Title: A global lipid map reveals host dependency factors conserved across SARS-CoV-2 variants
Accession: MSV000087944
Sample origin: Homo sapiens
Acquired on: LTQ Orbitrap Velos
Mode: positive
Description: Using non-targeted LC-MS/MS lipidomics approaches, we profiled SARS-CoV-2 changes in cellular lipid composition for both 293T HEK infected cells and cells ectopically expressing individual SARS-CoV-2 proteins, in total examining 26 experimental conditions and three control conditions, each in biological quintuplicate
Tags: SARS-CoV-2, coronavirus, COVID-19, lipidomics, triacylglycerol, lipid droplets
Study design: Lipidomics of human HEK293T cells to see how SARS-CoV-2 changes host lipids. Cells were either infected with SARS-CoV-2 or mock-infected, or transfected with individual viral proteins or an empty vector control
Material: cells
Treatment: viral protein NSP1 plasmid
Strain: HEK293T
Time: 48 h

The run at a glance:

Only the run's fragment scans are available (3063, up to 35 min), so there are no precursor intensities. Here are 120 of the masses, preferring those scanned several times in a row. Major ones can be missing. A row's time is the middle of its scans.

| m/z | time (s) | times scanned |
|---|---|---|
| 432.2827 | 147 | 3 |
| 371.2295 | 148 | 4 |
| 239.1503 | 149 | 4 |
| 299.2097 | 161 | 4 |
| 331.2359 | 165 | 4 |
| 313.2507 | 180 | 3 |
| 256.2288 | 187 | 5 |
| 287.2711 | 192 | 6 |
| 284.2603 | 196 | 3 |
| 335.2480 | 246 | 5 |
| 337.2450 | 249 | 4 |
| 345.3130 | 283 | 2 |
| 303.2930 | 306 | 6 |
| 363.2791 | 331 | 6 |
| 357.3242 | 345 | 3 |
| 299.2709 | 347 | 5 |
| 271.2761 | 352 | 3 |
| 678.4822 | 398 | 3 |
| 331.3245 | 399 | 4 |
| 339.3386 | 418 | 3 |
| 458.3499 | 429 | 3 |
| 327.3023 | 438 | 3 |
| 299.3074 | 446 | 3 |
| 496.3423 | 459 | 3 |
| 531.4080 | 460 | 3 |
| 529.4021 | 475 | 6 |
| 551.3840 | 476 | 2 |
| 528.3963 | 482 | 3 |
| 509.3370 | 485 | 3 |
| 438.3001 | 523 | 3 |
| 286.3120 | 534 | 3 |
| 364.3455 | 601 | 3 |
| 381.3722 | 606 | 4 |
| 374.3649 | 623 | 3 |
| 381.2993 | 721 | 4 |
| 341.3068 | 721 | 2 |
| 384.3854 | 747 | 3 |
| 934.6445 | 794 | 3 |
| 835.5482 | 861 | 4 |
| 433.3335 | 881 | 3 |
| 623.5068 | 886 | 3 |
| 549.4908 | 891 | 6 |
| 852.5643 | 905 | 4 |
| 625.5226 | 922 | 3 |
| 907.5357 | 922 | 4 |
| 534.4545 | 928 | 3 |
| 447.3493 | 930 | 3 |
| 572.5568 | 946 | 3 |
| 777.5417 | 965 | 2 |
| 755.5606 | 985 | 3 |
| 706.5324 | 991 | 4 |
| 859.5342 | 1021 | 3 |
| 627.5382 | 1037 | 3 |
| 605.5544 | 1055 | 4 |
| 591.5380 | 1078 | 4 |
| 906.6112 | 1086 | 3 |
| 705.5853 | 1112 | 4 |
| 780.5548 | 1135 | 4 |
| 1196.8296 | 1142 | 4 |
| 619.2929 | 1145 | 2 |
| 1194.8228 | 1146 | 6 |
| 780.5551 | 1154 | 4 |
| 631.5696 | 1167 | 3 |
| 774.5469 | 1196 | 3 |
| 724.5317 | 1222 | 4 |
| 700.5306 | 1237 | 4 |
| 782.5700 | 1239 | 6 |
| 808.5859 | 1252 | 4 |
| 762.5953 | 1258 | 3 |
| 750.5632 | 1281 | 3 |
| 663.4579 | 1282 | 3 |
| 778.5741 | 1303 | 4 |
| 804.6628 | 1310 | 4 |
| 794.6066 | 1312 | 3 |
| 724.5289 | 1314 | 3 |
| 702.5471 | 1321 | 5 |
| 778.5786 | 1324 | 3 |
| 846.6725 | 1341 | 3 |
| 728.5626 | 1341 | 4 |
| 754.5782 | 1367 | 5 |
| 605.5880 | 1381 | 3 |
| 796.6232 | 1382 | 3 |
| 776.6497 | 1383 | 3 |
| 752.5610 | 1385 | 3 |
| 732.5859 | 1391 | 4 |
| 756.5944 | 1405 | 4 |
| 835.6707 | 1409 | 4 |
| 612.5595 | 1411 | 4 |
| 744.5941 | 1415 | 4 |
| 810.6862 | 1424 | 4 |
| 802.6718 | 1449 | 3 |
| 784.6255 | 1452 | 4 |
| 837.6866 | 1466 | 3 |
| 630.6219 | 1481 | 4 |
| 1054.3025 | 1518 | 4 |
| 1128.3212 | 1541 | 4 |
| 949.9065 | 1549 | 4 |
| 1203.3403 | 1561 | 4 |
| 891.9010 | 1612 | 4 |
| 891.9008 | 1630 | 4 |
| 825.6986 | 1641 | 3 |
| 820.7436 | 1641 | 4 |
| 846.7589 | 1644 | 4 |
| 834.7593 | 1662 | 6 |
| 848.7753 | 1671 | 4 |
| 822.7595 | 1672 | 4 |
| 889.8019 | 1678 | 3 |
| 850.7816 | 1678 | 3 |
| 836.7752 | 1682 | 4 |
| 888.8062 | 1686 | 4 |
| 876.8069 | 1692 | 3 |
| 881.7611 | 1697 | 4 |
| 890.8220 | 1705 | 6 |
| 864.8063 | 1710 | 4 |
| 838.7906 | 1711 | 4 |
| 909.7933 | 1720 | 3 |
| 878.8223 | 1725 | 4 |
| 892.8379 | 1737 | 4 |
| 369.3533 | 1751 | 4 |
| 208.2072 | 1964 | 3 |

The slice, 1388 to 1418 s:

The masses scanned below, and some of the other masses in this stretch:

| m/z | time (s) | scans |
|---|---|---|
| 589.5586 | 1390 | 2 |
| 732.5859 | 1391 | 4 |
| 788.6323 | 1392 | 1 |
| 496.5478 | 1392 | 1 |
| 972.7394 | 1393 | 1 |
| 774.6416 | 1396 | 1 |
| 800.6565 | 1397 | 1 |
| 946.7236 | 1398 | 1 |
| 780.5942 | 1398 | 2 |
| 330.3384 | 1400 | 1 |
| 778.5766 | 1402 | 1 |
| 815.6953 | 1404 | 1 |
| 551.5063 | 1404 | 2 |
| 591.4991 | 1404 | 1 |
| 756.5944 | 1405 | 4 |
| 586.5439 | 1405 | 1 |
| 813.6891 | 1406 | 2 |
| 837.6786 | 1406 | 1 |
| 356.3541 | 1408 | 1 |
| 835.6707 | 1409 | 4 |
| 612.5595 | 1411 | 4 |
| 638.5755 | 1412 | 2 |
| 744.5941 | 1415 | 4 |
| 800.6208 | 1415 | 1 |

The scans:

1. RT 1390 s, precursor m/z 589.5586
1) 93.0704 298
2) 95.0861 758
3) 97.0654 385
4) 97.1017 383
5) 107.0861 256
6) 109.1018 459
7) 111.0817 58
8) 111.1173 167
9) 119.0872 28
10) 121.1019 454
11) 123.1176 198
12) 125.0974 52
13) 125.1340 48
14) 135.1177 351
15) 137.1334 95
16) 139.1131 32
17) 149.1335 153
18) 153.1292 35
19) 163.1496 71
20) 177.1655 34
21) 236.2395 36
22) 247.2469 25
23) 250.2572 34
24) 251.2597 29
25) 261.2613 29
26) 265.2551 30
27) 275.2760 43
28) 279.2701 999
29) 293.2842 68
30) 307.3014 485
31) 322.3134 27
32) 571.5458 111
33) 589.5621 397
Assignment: Ion formula C39H73O3+; adduct and structure open.
Peak assignments:
93.0704 = C7H9+
95.0861 = C7H11+
97.0654 = C6H9O+
97.1017 = C7H13+
107.0861 = C8H11+
109.1018 = C8H13+
111.0817 = C7H11O+
111.1173 = C8H15+
121.1019 = C9H13+
123.1176 = C9H15+
125.0974 = C8H13O+
125.1340 = C9H17+
135.1177 = C10H15+
137.1334 = C10H17+
149.1335 = C11H17+
163.1496 = C12H19+
279.2701 = C19H35O+
307.3014 = C21H39O+
589.5621 = precursor

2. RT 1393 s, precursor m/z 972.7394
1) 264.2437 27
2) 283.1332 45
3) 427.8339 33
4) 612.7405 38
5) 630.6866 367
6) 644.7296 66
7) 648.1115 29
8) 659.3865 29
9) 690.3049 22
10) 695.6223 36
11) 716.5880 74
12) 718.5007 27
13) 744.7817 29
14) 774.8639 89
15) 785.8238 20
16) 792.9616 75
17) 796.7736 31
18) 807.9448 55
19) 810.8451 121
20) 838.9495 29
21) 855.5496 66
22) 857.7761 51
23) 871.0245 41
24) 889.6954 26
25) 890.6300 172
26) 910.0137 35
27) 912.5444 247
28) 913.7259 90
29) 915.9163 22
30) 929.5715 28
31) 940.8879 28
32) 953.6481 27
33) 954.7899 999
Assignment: Ion formula probably C54H102NO13+. A better scan would help confirm this.

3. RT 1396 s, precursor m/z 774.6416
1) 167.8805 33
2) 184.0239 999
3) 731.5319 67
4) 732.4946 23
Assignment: Ion formula probably C44H89NO7P+.

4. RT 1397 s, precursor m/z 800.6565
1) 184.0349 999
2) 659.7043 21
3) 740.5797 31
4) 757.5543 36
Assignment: Ion formula probably C46H91NO7P+.

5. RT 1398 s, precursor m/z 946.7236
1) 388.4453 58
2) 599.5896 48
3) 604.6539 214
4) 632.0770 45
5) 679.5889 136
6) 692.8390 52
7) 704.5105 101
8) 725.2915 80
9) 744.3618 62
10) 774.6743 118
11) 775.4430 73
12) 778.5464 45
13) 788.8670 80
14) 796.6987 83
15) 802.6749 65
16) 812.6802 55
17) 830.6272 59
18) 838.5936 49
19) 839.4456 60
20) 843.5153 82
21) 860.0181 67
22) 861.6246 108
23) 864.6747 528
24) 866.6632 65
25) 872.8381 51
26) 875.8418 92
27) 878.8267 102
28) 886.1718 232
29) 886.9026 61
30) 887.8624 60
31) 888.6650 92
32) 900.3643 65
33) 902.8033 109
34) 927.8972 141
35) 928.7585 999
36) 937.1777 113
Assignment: Ion formula probably C52H100NO13+. A better scan would help confirm this.

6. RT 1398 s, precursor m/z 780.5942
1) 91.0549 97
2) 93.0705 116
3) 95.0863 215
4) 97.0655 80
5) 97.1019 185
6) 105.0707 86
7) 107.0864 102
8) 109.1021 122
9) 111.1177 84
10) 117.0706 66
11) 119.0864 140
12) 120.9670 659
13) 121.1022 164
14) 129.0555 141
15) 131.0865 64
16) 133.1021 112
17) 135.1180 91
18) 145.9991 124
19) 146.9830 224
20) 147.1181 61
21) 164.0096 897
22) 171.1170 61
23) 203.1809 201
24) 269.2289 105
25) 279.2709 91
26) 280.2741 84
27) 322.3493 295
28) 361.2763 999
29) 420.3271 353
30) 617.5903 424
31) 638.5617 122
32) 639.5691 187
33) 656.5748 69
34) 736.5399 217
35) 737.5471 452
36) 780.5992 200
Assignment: C45H83NO7P+; most likely C45H82NO7P as [M+H]+. No structure assigned.
Peak assignments:
91.0549 = C7H7+
93.0705 = C7H9+
95.0863 = C7H11+
97.0655 = C6H9O+
97.1019 = C7H13+
105.0707 = C8H9+
107.0864 = C8H11+
109.1021 = C8H13+
111.1177 = C8H15+
117.0706 = C9H9+
119.0864 = C9H11+
121.1022 = C9H13+
129.0555 = C6H9O3+
131.0865 = C10H11+
133.1021 = C10H13+
135.1180 = C10H15+
147.1181 = C11H15+
171.1170 = C13H15+
203.1809 = C15H23+
269.2289 = C20H29+
322.3493 = C22H44N+
361.2763 = C23H37O3+
617.5903 = C41H77O3+
780.5992 = precursor

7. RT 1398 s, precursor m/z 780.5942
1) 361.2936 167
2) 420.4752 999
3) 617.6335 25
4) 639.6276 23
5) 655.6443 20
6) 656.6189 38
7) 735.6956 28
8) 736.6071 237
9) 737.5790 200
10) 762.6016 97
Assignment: Ion formula probably C45H83NO7P+. Some main peaks are unassigned, so the spectrum may be mixed.

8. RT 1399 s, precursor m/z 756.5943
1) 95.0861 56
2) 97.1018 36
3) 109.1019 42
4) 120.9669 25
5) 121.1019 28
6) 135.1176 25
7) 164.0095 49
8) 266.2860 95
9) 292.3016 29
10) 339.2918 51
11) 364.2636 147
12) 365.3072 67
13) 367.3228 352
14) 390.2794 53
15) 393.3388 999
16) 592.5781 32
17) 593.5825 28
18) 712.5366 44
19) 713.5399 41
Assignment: Ion formula C43H83NO7P+; adduct and structure open. Class: Glycerophospholipids.
Peak assignments:
95.0861 = C7H11+
109.1019 = C8H13+
266.2860 = C18H36N+
339.2918 = C21H39O3+
364.2636 = C18H39NO4P+
365.3072 = C23H41O3+
367.3228 = C23H43O3+
390.2794 = C20H41NO4P+
393.3388 = C25H45O3+

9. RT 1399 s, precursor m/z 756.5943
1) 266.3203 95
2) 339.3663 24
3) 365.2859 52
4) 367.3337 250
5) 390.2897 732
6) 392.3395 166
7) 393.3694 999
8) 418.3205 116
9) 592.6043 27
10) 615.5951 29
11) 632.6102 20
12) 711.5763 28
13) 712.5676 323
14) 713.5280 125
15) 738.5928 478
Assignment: Ion formula C43H83NO7P+; adduct and structure open. A better scan would help confirm this.

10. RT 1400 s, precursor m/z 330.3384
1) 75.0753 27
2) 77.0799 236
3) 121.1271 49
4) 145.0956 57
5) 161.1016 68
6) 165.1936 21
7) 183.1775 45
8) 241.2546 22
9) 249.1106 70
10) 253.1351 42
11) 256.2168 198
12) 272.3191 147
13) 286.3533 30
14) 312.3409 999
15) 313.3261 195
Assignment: Ion formula probably C20H44NO2+. Some main peaks are unassigned, so the spectrum may be mixed.

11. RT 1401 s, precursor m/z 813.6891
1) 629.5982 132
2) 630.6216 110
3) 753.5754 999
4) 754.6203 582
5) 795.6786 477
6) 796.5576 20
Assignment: Ion formula probably C47H94N2O6P+. A better scan would help confirm this.

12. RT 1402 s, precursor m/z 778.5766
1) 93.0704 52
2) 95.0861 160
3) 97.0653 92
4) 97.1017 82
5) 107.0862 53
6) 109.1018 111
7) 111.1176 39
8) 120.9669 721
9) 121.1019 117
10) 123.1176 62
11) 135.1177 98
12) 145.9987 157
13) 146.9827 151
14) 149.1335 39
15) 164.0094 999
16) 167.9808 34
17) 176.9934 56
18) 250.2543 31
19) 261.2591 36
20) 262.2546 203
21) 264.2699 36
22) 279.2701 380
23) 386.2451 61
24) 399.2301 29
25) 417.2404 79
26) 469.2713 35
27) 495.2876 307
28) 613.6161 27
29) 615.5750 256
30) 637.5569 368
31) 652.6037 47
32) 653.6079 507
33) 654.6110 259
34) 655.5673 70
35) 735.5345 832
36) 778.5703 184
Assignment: C43H82NNaO7P+; most likely C43H82NO7P as [M+Na]+. No structure assigned.
Peak assignments:
93.0704 = C7H9+
95.0861 = C7H11+
97.0653 = C6H9O+
97.1017 = C7H13+
107.0862 = C8H11+
109.1018 = C8H13+
121.1019 = C9H13+
123.1176 = C9H15+
135.1177 = C10H15+
145.9987 = C2H6NNaO3P+
146.9827 = C2H5NaO4P+
164.0094 = C2H8NNaO4P+
176.9934 = C3H7NaO5P+
262.2546 = C18H32N+
279.2701 = C19H35O+
386.2451 = C18H38NNaO4P+
417.2404 = C19H39NaO6P+
495.2876 = C25H45NaO6P+
615.5750 = C41H75O3+
652.6037 = C42H79NNaO2+
655.5673 = C41H76NaO4+
735.5345 = C41H77NaO7P+ (loss of C2H5N)
778.5703 = precursor

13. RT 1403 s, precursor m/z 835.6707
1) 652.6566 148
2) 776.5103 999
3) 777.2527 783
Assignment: Ion formula C47H93N2NaO6P+; adduct and structure open. A better scan would help confirm this. Some main peaks are unassigned, so the spectrum may be mixed.

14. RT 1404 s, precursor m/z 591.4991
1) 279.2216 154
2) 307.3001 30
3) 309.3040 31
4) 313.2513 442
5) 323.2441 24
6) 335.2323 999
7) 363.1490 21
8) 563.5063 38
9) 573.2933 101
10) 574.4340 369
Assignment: Ion formula probably C35H68NaO5+. This ion alone may not settle the call.

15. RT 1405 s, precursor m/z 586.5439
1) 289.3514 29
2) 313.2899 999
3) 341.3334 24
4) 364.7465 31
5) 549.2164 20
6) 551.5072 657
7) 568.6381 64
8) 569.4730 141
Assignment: C35H72NO5+; most likely C35H68O5 as [M+NH4]+. No structure assigned.
Peak assignments:
313.2899 = C23H37+
551.5072 = C35H67O4+ (loss of H2O + NH3)

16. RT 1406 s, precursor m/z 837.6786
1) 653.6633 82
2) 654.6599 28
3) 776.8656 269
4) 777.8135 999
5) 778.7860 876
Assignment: Ion formula probably C47H93N2NaO6P+. The selected precursor is its M+2 isotope peak.

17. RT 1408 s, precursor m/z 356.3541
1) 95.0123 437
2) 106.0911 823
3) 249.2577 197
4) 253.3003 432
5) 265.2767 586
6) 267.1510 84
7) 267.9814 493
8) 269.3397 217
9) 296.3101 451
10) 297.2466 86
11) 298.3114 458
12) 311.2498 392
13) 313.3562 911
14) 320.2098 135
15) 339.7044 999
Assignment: Ion formula C22H46NO2+; adduct and structure open. Some main peaks are unassigned, so the spectrum may be mixed.

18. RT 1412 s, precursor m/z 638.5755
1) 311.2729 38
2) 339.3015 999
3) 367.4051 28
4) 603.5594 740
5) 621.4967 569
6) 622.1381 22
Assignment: Ion formula probably C39H76NO5+.

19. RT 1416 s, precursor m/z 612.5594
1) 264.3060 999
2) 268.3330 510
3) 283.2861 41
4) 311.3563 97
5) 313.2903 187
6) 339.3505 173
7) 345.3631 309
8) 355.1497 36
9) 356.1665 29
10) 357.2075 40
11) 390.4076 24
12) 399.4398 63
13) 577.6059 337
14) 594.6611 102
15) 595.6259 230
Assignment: Ion formula probably C37H74NO5+. Some main peaks are unassigned, so the spectrum may be mixed.

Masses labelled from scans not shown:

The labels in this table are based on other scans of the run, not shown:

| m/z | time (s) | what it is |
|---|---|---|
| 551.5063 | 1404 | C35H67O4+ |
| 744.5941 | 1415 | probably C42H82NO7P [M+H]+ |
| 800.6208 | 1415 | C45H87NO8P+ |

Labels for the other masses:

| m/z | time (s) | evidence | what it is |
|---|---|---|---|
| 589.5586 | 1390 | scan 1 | C39H73O3+ |
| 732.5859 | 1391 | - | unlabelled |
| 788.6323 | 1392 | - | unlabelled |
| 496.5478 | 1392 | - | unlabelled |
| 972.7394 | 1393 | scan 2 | tentatively C54H102NO13+ |
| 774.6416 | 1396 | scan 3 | tentatively C44H89NO7P+ |
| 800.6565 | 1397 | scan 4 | tentatively C46H91NO7P+ |
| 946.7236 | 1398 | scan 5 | tentatively C52H100NO13+ |
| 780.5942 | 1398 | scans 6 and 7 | probably C45H82NO7P [M+H]+ |
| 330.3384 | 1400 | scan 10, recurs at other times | tentatively C20H44NO2+ (the spectrum may be mixed) (perhaps background, or a peak's tail) |
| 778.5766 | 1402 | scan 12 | probably C43H82NO7P [M+Na]+ |
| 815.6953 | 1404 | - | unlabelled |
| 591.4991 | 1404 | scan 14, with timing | probably [M+Na]+ of the molecule that gives 586.5439 (C35H68O5) |
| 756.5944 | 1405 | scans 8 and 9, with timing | probably [M+H]+ of the molecule that gives 778.5766 (C43H82NO7P) |
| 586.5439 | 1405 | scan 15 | probably C35H68O5 [M+NH4]+ |
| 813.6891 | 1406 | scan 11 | tentatively C47H94N2O6P+ |
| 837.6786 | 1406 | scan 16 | perhaps an isotope peak of C47H93N2NaO6P+ |
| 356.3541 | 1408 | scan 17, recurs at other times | probably C22H46NO2+ (the spectrum may be mixed) (perhaps background, or a peak's tail) |
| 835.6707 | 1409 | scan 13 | probably C47H93N2NaO6P+ (the spectrum may be mixed) |
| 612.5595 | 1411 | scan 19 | tentatively C37H74NO5+ (the spectrum may be mixed) |
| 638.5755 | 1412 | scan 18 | tentatively C39H76NO5+ |

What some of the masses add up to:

- At 1402 s, 2 masses probably come from one molecule, C43H82NO7P: 778.5766 [M+Na]+ and 756.5944 [M+H]+.
- At 1405 s, 2 masses probably come from one molecule, C35H68O5: 586.5439 [M+NH4]+ and 591.4991 [M+Na]+.